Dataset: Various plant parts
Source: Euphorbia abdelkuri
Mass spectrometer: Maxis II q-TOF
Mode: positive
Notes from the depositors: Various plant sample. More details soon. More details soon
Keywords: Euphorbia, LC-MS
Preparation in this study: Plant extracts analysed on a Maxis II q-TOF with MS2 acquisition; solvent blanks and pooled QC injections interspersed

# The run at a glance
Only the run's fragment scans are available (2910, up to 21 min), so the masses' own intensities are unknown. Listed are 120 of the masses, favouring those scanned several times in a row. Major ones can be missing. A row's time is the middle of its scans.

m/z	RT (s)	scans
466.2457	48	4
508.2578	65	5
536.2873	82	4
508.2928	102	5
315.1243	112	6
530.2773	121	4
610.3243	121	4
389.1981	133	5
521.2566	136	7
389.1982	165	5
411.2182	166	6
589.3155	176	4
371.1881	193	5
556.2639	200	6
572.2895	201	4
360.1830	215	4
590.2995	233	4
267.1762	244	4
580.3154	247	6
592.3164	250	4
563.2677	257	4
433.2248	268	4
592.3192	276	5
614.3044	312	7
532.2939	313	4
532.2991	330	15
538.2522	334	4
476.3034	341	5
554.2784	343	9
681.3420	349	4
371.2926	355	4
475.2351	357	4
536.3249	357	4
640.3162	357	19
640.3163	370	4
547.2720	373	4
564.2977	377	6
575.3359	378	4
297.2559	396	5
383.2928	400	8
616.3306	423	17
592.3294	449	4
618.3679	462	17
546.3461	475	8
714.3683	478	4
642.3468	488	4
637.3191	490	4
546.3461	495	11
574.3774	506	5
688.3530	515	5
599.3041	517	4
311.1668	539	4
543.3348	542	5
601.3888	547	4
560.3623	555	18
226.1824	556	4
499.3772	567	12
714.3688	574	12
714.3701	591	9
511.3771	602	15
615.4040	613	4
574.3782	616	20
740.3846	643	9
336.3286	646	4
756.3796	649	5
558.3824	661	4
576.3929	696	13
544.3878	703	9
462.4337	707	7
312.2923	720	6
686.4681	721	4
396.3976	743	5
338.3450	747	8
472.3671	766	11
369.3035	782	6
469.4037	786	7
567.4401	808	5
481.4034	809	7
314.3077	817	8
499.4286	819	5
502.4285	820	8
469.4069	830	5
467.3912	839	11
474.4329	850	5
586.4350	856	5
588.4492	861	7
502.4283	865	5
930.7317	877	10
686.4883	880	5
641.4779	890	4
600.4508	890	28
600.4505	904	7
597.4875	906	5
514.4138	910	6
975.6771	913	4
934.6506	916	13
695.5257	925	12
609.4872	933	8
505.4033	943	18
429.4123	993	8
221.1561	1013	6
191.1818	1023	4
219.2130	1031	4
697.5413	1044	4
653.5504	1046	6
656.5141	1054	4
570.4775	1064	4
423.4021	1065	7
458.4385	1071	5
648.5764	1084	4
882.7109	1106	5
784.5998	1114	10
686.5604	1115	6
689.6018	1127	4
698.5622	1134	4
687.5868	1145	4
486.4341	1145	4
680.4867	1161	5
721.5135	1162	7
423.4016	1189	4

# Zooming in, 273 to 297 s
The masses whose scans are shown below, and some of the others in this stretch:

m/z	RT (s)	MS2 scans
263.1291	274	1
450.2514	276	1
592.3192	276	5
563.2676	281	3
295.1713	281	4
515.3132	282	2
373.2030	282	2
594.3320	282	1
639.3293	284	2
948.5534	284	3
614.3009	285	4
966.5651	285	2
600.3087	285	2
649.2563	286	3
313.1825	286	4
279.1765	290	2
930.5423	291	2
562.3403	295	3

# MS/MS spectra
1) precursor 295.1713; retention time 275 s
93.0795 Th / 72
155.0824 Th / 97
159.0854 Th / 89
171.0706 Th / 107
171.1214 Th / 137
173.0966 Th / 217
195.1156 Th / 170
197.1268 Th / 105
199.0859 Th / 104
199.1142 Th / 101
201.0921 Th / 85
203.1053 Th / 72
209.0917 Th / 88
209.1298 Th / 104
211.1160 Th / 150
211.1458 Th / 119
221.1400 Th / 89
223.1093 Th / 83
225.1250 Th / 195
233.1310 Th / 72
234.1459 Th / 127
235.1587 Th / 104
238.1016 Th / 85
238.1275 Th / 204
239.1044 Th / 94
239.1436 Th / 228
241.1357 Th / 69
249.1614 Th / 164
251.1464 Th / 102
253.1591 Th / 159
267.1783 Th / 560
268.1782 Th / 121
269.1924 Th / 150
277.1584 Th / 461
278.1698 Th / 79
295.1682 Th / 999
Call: Best ion formula, uncertain: C20H23O2+.

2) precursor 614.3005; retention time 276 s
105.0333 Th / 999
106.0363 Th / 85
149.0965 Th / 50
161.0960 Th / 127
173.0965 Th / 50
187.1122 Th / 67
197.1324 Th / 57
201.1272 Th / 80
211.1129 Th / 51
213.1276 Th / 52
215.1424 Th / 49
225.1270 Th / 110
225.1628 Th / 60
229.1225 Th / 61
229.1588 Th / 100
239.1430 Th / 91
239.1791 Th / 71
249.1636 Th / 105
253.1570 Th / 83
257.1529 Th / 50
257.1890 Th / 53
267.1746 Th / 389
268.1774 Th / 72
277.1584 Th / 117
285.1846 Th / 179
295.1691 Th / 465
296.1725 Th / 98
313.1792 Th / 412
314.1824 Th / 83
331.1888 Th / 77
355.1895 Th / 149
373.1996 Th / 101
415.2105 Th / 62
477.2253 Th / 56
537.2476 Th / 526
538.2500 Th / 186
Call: Ion C33H44NO10+, likely [M+NH4]+ of C33H40O10; structure open.
Peak assignments: m/z 537.2476 C31H37O8+ (loss of C2H7NO2); m/z 477.2253 C29H33O6+; m/z 415.2105 C24H31O6+; m/z 373.1996 C22H29O5+; m/z 355.1895 C22H27O4+; m/z 331.1888 C20H27O4+; m/z 313.1792 C20H25O3+; m/z 285.1846 C19H25O2+; m/z 277.1584 C20H21O+; m/z 267.1746 C19H23O+; m/z 257.1890 C18H25O+; m/z 257.1529 C17H21O2+; m/z 253.1570 C18H21O+; m/z 249.1636 C19H21+; m/z 239.1791 C18H23+; m/z 239.1430 C17H19O+; m/z 229.1588 C16H21O+; m/z 229.1225 C15H17O2+; m/z 225.1628 C17H21+; m/z 225.1270 C16H17O+; m/z 215.1424 C15H19O+; m/z 213.1276 C15H17O+; m/z 211.1129 C15H15O+; m/z 201.1272 C14H17O+; m/z 197.1324 C15H17+; m/z 187.1122 C13H15O+; m/z 173.0965 C12H13O+; m/z 161.0960 C11H13O+; m/z 149.0965 C10H13O+; m/z 105.0333 C7H5O+

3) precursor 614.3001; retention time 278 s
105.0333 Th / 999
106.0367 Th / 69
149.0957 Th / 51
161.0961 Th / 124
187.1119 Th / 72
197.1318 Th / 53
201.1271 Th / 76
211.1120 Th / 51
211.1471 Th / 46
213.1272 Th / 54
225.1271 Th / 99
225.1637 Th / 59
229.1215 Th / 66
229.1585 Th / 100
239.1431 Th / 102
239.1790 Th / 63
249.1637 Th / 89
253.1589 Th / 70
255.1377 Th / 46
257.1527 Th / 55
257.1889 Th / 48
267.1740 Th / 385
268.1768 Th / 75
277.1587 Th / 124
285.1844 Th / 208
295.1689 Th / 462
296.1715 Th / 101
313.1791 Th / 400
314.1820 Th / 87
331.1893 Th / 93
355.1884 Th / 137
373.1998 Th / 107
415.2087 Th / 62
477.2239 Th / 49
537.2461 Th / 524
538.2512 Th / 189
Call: Ion C33H44NO10+, likely [M+NH4]+ of C33H40O10; structure open.
Peak assignments: m/z 537.2461 C31H37O8+ (loss of C2H7NO2); m/z 477.2239 C29H33O6+; m/z 415.2087 C24H31O6+; m/z 373.1998 C22H29O5+; m/z 355.1884 C22H27O4+; m/z 331.1893 C20H27O4+; m/z 313.1791 C20H25O3+; m/z 285.1844 C19H25O2+; m/z 277.1587 C20H21O+; m/z 267.1740 C19H23O+; m/z 257.1889 C18H25O+; m/z 257.1527 C17H21O2+; m/z 255.1377 C17H19O2+; m/z 253.1589 C18H21O+; m/z 249.1637 C19H21+; m/z 239.1790 C18H23+; m/z 239.1431 C17H19O+; m/z 229.1585 C16H21O+; m/z 229.1215 C15H17O2+; m/z 225.1637 C17H21+; m/z 225.1271 C16H17O+; m/z 213.1272 C15H17O+; m/z 211.1471 C16H19+; m/z 211.1120 C15H15O+; m/z 201.1271 C14H17O+; m/z 197.1318 C15H17+; m/z 187.1119 C13H15O+; m/z 161.0961 C11H13O+; m/z 149.0957 C10H13O+; m/z 105.0333 C7H5O+

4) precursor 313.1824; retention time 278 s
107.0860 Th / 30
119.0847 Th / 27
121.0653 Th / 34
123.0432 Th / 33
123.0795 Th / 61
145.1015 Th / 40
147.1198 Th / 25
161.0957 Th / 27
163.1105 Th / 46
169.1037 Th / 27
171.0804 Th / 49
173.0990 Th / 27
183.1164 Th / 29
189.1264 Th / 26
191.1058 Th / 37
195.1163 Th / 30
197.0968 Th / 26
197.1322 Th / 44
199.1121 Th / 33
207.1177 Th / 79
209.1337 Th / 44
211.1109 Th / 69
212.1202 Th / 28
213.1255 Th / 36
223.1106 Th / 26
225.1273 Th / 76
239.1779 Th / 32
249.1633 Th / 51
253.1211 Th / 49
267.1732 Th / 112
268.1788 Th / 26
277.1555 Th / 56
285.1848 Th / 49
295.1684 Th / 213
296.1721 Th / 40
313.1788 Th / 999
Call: Best ion formula, uncertain: C20H25O3+.
Peak assignments: m/z 313.1788 C20H25O3+ (precursor); m/z 285.1848 C19H25O2+ (loss of CO); m/z 277.1555 C20H21O+ (loss of 2 H2O); m/z 267.1732 C19H23O+ (loss of CH2O2); m/z 253.1211 C17H17O2+ (loss of C3H8O); m/z 249.1633 C19H21+ (loss of CH2O2 + H2O); m/z 239.1779 C18H23+ (loss of C2H2O3); m/z 225.1273 C16H17O+ (loss of C4H8O2); m/z 223.1106 C16H15O+ (loss of C4H10O2); m/z 213.1255 C15H17O+; m/z 211.1109 C15H15O+; m/z 209.1337 C16H17+; m/z 207.1177 C16H15+; m/z 199.1121 C14H15O+; m/z 197.1322 C15H17+; m/z 197.0968 C14H13O+; m/z 195.1163 C15H15+; m/z 191.1058 C12H15O2+; m/z 189.1264 C13H17O+; m/z 183.1164 C14H15+; m/z 171.0804 C12H11O+; m/z 163.1105 C11H15O+; m/z 161.0957 C11H13O+; m/z 145.1015 C11H13+; m/z 123.0795 C8H11O+; m/z 123.0432 C7H7O2+; m/z 121.0653 C8H9O+; m/z 119.0847 C9H11+; m/z 107.0860 C8H11+

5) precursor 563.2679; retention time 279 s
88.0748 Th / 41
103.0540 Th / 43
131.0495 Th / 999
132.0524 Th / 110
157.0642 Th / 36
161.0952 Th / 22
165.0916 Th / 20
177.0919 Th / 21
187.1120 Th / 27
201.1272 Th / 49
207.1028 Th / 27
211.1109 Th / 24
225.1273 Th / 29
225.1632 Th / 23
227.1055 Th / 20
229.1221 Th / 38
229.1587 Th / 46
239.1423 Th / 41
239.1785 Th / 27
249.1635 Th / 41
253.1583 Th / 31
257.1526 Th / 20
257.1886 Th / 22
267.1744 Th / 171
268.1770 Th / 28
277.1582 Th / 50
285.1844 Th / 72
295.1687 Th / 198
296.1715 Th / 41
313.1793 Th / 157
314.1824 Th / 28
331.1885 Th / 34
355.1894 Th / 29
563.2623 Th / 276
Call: Ion formula C33H39O8+; adduct and structure open.
Peak assignments: m/z 563.2623 C33H39O8+ (precursor); m/z 313.1793 C20H25O3+; m/z 285.1844 C19H25O2+; m/z 277.1582 C20H21O+; m/z 267.1744 C19H23O+; m/z 249.1635 C19H21+; m/z 239.1423 C17H19O+; m/z 229.1587 C16H21O+; m/z 201.1272 C14H17O+; m/z 131.0495 C9H7O+; m/z 103.0540 C8H7+

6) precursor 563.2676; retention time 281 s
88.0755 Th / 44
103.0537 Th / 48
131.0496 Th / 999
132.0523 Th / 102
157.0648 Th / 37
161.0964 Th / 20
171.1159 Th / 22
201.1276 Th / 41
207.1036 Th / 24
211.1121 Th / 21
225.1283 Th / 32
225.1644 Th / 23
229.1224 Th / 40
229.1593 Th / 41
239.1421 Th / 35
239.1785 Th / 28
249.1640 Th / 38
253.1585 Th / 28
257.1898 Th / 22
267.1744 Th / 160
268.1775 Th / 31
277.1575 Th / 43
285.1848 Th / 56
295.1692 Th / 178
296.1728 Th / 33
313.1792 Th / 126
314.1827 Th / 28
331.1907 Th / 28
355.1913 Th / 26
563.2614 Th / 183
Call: Ion formula C33H39O8+; adduct and structure open.
Peak assignments: m/z 563.2614 C33H39O8+ (precursor); m/z 313.1792 C20H25O3+; m/z 285.1848 C19H25O2+; m/z 277.1575 C20H21O+; m/z 267.1744 C19H23O+; m/z 229.1593 C16H21O+; m/z 201.1276 C14H17O+; m/z 131.0496 C9H7O+; m/z 103.0537 C8H7+

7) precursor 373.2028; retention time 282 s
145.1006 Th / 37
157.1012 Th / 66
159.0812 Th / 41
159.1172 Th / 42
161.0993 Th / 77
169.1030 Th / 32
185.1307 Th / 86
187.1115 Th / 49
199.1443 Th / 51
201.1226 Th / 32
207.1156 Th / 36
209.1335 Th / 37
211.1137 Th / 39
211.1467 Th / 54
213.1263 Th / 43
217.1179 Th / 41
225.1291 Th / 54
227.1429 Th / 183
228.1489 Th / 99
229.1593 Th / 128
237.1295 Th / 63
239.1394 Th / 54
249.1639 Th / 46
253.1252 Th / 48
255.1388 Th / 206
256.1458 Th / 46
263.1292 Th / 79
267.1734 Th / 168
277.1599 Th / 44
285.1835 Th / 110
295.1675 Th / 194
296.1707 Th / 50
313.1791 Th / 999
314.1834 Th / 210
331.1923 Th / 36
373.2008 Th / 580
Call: Ion formula C22H29O5+; adduct and structure open.
Peak assignments: m/z 373.2008 C22H29O5+ (precursor); m/z 313.1791 C20H25O3+ (loss of C2H4O2); m/z 285.1835 C19H25O2+ (loss of C3H4O3); m/z 277.1599 C20H21O+; m/z 267.1734 C19H23O+; m/z 263.1292 C15H19O4+; m/z 255.1388 C17H19O2+; m/z 249.1639 C19H21+; m/z 237.1295 C17H17O+; m/z 229.1593 C16H21O+; m/z 227.1429 C16H19O+; m/z 225.1291 C16H17O+; m/z 213.1263 C15H17O+; m/z 211.1467 C16H19+; m/z 187.1115 C13H15O+; m/z 185.1307 C14H17+; m/z 159.1172 C12H15+; m/z 159.0812 C11H11O+; m/z 157.1012 C12H13+

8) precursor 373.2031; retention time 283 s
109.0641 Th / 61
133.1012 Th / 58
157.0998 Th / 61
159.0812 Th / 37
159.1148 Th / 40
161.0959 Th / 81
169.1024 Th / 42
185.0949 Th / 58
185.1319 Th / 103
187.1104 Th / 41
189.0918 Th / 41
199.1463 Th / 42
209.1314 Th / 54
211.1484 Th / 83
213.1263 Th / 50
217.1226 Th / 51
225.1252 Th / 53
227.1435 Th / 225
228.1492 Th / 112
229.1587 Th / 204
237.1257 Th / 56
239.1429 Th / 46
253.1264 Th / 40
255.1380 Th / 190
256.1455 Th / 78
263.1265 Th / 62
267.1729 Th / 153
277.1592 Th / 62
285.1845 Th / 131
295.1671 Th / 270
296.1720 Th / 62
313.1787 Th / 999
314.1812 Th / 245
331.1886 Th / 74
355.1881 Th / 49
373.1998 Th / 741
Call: Ion formula C22H29O5+; adduct and structure open.
Peak assignments: m/z 373.1998 C22H29O5+ (precursor); m/z 355.1881 C22H27O4+ (loss of H2O); m/z 331.1886 C20H27O4+ (loss of C2H2O); m/z 313.1787 C20H25O3+ (loss of C2H4O2); m/z 285.1845 C19H25O2+ (loss of C3H4O3); m/z 277.1592 C20H21O+; m/z 267.1729 C19H23O+; m/z 263.1265 C15H19O4+; m/z 255.1380 C17H19O2+; m/z 239.1429 C17H19O+; m/z 237.1257 C17H17O+; m/z 229.1587 C16H21O+; m/z 227.1435 C16H19O+; m/z 225.1252 C16H17O+; m/z 217.1226 C14H17O2+; m/z 213.1263 C15H17O+; m/z 211.1484 C16H19+; m/z 209.1314 C16H17+; m/z 199.1463 C15H19+; m/z 189.0918 C12H13O2+; m/z 187.1104 C13H15O+; m/z 185.1319 C14H17+; m/z 185.0949 C13H13O+; m/z 169.1024 C13H13+; m/z 161.0959 C11H13O+; m/z 159.1148 C12H15+; m/z 157.0998 C12H13+; m/z 133.1012 C10H13+; m/z 109.0641 C7H9O+

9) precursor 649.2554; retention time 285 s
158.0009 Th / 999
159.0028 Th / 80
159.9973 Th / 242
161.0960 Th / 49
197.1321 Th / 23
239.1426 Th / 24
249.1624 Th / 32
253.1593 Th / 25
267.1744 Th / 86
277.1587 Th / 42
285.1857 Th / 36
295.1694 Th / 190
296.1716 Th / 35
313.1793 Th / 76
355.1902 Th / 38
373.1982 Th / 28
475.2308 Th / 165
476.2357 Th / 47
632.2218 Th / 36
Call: Formula: undetermined. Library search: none.

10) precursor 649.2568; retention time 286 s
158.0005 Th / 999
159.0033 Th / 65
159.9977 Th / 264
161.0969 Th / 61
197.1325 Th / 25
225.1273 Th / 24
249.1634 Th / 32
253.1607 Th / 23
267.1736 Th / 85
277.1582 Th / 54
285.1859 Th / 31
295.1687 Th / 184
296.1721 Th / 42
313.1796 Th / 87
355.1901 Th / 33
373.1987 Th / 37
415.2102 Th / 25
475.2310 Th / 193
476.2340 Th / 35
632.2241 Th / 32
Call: Best ion formula, uncertain: C36H41O11+. This scan alone may not settle the call.
Peak assignments: m/z 313.1796 C20H25O3+; m/z 277.1582 C20H21O+; m/z 267.1736 C19H23O+; m/z 161.0969 C11H13O+

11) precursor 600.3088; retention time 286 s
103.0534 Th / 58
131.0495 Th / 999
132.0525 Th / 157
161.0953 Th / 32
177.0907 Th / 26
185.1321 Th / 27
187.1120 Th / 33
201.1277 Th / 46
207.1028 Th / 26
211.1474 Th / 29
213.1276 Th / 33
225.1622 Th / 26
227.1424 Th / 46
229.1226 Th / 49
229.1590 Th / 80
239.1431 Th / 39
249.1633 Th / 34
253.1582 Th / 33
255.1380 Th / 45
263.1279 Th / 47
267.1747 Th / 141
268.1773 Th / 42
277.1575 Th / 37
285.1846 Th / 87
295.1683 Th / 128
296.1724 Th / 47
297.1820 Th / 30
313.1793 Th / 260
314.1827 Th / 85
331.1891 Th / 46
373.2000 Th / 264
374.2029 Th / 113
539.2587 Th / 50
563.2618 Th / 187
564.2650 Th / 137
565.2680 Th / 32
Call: Ion C33H44NO9+, likely [M+NH4]+ of C33H40O9; structure open. The selected precursor is its M+2 isotope peak.

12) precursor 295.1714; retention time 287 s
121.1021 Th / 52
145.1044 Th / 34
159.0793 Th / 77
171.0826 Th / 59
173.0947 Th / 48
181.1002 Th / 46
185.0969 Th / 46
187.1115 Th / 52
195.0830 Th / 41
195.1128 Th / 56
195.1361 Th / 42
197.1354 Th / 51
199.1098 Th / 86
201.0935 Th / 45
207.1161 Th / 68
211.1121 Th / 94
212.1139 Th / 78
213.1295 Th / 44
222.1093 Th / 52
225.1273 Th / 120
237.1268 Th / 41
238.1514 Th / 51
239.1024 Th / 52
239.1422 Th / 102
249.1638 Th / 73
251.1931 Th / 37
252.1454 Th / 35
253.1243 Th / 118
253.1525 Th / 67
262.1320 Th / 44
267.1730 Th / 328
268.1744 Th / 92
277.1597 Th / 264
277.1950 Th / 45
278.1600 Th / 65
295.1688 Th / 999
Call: Best ion formula, uncertain: C20H23O2+.
Peak assignments: m/z 277.1597 C20H21O+ (loss of H2O); m/z 267.1730 C19H23O+ (loss of CO); m/z 253.1243 C17H17O2+ (loss of C3H6); m/z 249.1638 C19H21+ (loss of CH2O2); m/z 239.1422 C17H19O+ (loss of C3H4O); m/z 237.1268 C17H17O+ (loss of C3H6O); m/z 225.1273 C16H17O+ (loss of C4H6O); m/z 213.1295 C15H17O+ (loss of C5H6O); m/z 211.1121 C15H15O+ (loss of C5H8O); m/z 207.1161 C16H15+ (loss of C4H8O2); m/z 199.1098 C14H15O+ (loss of C6H8O); m/z 195.1361 C12H19O2+; m/z 187.1115 C13H15O+; m/z 185.0969 C13H13O+; m/z 181.1002 C14H13+; m/z 173.0947 C12H13O+; m/z 159.0793 C11H11O+; m/z 121.1021 C9H13+

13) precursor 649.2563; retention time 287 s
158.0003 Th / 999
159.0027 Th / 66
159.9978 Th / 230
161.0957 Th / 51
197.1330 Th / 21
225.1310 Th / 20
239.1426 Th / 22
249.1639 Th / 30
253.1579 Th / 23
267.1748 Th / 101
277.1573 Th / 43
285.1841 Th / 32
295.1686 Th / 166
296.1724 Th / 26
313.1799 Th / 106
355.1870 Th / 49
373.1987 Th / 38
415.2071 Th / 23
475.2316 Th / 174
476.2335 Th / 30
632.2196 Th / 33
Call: Best ion formula, uncertain: C36H41O11+. This scan alone may not settle the call.
Peak assignments: m/z 475.2316 C26H35O8+; m/z 355.1870 C22H27O4+; m/z 313.1799 C20H25O3+; m/z 277.1573 C20H21O+; m/z 267.1748 C19H23O+; m/z 161.0957 C11H13O+

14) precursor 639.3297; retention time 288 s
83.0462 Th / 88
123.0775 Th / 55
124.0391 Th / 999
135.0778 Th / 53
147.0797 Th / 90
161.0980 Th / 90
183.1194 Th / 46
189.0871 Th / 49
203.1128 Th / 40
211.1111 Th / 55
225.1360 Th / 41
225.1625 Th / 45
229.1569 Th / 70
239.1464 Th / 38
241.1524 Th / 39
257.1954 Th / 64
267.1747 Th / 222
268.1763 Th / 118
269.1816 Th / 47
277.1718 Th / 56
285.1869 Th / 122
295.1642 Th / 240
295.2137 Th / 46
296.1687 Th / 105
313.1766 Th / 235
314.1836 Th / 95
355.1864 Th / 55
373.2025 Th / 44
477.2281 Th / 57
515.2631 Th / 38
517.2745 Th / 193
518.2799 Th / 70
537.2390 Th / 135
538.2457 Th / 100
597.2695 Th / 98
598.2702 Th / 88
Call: Ion formula C35H47N2O9+; adduct and structure open. This ion alone may not settle the call.
Peak assignments: m/z 538.2457 C30H36NO8+; m/z 537.2390 C33H33N2O5+; m/z 477.2281 C29H33O6+; m/z 373.2025 C22H29O5+; m/z 285.1869 C19H25O2+; m/z 277.1718 C19H21N2+; m/z 268.1763 C11H26NO6+; m/z 267.1747 C19H23O+; m/z 225.1625 C17H21+; m/z 211.1111 C15H15O+; m/z 189.0871 C7H13N2O4+; m/z 147.0797 C10H11O+; m/z 135.0778 C4H11N2O3+; m/z 124.0391 C6H6NO2+; m/z 123.0775 C3H11N2O3+

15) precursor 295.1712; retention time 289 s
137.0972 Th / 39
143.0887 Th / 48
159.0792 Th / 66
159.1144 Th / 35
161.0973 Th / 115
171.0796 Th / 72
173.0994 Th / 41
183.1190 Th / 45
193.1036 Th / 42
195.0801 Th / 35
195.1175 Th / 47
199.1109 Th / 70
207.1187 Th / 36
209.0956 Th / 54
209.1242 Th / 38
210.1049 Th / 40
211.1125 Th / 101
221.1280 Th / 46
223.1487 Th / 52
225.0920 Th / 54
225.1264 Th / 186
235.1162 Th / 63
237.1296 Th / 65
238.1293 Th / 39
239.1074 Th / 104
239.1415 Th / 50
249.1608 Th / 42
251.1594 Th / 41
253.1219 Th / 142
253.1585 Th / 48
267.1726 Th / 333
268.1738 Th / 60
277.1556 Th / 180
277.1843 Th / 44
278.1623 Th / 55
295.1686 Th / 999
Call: Best ion formula, uncertain: C20H23O2+.
Peak assignments: m/z 277.1556 C20H21O+ (loss of H2O); m/z 267.1726 C19H23O+ (loss of CO); m/z 253.1585 C18H21O+ (loss of C2H2O); m/z 253.1219 C17H17O2+ (loss of C3H6); m/z 249.1608 C19H21+ (loss of CH2O2); m/z 239.1415 C17H19O+ (loss of C3H4O); m/z 239.1074 C16H15O2+ (loss of C4H8); m/z 237.1296 C17H17O+ (loss of C3H6O); m/z 225.1264 C16H17O+ (loss of C4H6O); m/z 225.0920 C15H13O2+ (loss of C5H10); m/z 223.1487 C17H19+ (loss of C3H4O2); m/z 211.1125 C15H15O+ (loss of C5H8O); m/z 209.0956 C15H13O+ (loss of C5H10O); m/z 207.1187 C16H15+ (loss of C4H8O2); m/z 199.1109 C14H15O+ (loss of C6H8O); m/z 195.1175 C15H15+; m/z 195.0801 C14H11O+; m/z 171.0796 C12H11O+; m/z 161.0973 C11H13O+; m/z 159.0792 C11H11O+; m/z 137.0972 C9H13O+

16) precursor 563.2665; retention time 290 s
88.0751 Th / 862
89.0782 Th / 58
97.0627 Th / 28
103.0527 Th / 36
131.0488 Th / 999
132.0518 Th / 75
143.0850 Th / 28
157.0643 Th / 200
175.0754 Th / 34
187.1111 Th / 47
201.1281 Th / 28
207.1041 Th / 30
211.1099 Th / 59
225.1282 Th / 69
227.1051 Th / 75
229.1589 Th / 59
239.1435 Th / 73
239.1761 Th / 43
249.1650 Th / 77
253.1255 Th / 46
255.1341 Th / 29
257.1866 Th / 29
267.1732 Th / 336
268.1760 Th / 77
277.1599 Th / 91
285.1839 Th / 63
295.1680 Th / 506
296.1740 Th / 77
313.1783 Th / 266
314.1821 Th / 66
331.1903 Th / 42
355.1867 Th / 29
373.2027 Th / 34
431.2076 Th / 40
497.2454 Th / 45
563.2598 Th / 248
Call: Ion formula C33H39O8+; adduct and structure open.
Peak assignments: m/z 563.2598 C33H39O8+ (precursor); m/z 331.1903 C20H27O4+; m/z 313.1783 C20H25O3+; m/z 285.1839 C19H25O2+; m/z 277.1599 C20H21O+; m/z 267.1732 C19H23O+; m/z 253.1255 C10H21O7+; m/z 249.1650 C19H21+; m/z 239.1761 C18H23+; m/z 239.1435 C17H19O+; m/z 229.1589 C16H21O+; m/z 227.1051 C15H15O2+; m/z 225.1282 C16H17O+; m/z 211.1099 C15H15O+; m/z 187.1111 C13H15O+; m/z 157.0643 C11H9O+; m/z 131.0488 C9H7O+

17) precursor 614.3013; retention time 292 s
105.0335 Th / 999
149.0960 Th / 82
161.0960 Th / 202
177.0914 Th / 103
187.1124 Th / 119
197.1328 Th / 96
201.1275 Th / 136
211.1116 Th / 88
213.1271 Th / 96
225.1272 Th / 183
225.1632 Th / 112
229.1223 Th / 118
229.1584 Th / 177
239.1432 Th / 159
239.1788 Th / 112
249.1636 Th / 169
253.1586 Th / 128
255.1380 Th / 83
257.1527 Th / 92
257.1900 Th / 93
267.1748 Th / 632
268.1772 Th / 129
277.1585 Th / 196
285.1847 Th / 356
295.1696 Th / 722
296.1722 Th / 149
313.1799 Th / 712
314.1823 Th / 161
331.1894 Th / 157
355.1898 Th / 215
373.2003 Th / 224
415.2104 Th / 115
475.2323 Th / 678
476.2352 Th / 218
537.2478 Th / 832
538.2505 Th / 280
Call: Ion C33H44NO10+, likely [M+NH4]+ of C33H40O10; structure open.
Peak assignments: m/z 537.2478 C31H37O8+ (loss of C2H7NO2); m/z 475.2323 C26H35O8+; m/z 415.2104 C24H31O6+; m/z 373.2003 C22H29O5+; m/z 355.1898 C22H27O4+; m/z 331.1894 C20H27O4+; m/z 313.1799 C20H25O3+; m/z 285.1847 C19H25O2+; m/z 277.1585 C20H21O+; m/z 267.1748 C19H23O+; m/z 257.1900 C18H25O+; m/z 257.1527 C17H21O2+; m/z 255.1380 C17H19O2+; m/z 253.1586 C18H21O+; m/z 249.1636 C19H21+; m/z 239.1788 C18H23+; m/z 239.1432 C17H19O+; m/z 229.1584 C16H21O+; m/z 229.1223 C15H17O2+; m/z 225.1632 C17H21+; m/z 225.1272 C16H17O+; m/z 213.1271 C15H17O+; m/z 211.1116 C15H15O+; m/z 201.1275 C14H17O+; m/z 197.1328 C15H17+; m/z 187.1124 C13H15O+; m/z 177.0914 C11H13O2+; m/z 161.0960 C11H13O+; m/z 149.0960 C10H13O+; m/z 105.0335 C7H5O+

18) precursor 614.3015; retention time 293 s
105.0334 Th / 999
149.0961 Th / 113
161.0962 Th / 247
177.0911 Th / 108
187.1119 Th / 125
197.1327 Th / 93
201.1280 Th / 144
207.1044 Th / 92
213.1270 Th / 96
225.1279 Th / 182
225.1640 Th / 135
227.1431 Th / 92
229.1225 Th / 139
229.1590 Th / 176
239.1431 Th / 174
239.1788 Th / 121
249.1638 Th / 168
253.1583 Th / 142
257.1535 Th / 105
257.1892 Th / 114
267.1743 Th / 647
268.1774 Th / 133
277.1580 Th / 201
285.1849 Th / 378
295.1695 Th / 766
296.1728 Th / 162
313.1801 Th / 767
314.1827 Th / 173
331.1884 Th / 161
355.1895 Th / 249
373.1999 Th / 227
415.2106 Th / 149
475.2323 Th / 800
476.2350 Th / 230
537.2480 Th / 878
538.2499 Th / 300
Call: Ion C33H44NO10+, likely [M+NH4]+ of C33H40O10; structure open. Likely class: Prenol lipids.
Peak assignments: m/z 537.2480 C31H37O8+ (loss of C2H7NO2); m/z 475.2323 C26H35O8+; m/z 415.2106 C24H31O6+; m/z 373.1999 C22H29O5+; m/z 355.1895 C22H27O4+; m/z 331.1884 C20H27O4+; m/z 313.1801 C20H25O3+; m/z 285.1849 C19H25O2+; m/z 277.1580 C20H21O+; m/z 267.1743 C19H23O+; m/z 257.1892 C18H25O+; m/z 257.1535 C17H21O2+; m/z 253.1583 C18H21O+; m/z 249.1638 C19H21+; m/z 239.1788 C18H23+; m/z 239.1431 C17H19O+; m/z 229.1590 C16H21O+; m/z 229.1225 C15H17O2+; m/z 227.1431 C16H19O+; m/z 225.1640 C17H21+; m/z 225.1279 C16H17O+; m/z 213.1270 C15H17O+; m/z 201.1280 C14H17O+; m/z 197.1327 C15H17+; m/z 187.1119 C13H15O+; m/z 177.0911 C11H13O2+; m/z 161.0962 C11H13O+; m/z 149.0961 C10H13O+; m/z 105.0334 C7H5O+

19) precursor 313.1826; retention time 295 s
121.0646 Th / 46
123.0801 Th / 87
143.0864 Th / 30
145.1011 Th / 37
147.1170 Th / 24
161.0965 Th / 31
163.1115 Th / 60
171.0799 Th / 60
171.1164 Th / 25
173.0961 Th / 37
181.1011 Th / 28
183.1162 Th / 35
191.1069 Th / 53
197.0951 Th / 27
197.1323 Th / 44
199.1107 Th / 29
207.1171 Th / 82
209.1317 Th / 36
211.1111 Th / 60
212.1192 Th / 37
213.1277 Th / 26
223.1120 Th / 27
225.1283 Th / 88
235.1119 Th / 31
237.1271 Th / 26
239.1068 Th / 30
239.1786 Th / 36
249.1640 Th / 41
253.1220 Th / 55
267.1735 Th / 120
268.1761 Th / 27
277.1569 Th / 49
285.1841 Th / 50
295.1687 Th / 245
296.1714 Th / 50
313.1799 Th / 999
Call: Best ion formula, uncertain: C20H25O3+.
Peak assignments: m/z 313.1799 C20H25O3+ (precursor); m/z 285.1841 C19H25O2+ (loss of CO); m/z 277.1569 C20H21O+ (loss of 2 H2O); m/z 267.1735 C19H23O+ (loss of CH2O2); m/z 253.1220 C17H17O2+ (loss of C3H8O); m/z 249.1640 C19H21+ (loss of CH2O2 + H2O); m/z 239.1786 C18H23+ (loss of C2H2O3); m/z 239.1068 C16H15O2+ (loss of C4H10O); m/z 237.1271 C17H17O+ (loss of C3H8O2); m/z 235.1119 C17H15O+; m/z 225.1283 C16H17O+ (loss of C4H8O2); m/z 223.1120 C16H15O+ (loss of C4H10O2); m/z 213.1277 C15H17O+; m/z 211.1111 C15H15O+; m/z 209.1317 C16H17+; m/z 207.1171 C16H15+; m/z 199.1107 C14H15O+; m/z 197.1323 C15H17+; m/z 197.0951 C14H13O+; m/z 191.1069 C12H15O2+; m/z 183.1162 C14H15+; m/z 181.1011 C14H13+; m/z 173.0961 C12H13O+; m/z 171.1164 C13H15+; m/z 171.0799 C12H11O+; m/z 163.1115 C11H15O+; m/z 161.0965 C11H13O+; m/z 147.1170 C11H15+; m/z 145.1011 C11H13+; m/z 143.0864 C11H11+; m/z 123.0801 C8H11O+; m/z 121.0646 C8H9O+

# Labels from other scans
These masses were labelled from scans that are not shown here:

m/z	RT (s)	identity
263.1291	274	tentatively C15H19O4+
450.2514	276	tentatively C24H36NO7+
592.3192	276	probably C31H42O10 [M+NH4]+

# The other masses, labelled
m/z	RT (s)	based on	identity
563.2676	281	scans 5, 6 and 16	C33H39O8+
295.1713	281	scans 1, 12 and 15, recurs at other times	tentatively C20H23O2+ (perhaps background, or a peak's tail)
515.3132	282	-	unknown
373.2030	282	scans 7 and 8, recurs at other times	C22H29O5+ (perhaps background, or a peak's tail)
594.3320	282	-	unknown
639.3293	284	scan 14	probably C35H47N2O9+
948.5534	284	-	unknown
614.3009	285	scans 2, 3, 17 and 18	probably C33H40O10 [M+NH4]+
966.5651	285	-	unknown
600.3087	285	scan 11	perhaps an isotope peak of C33H44NO9+
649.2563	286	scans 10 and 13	tentatively C36H41O11+
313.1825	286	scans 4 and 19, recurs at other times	tentatively C20H25O3+ (perhaps background, or a peak's tail)
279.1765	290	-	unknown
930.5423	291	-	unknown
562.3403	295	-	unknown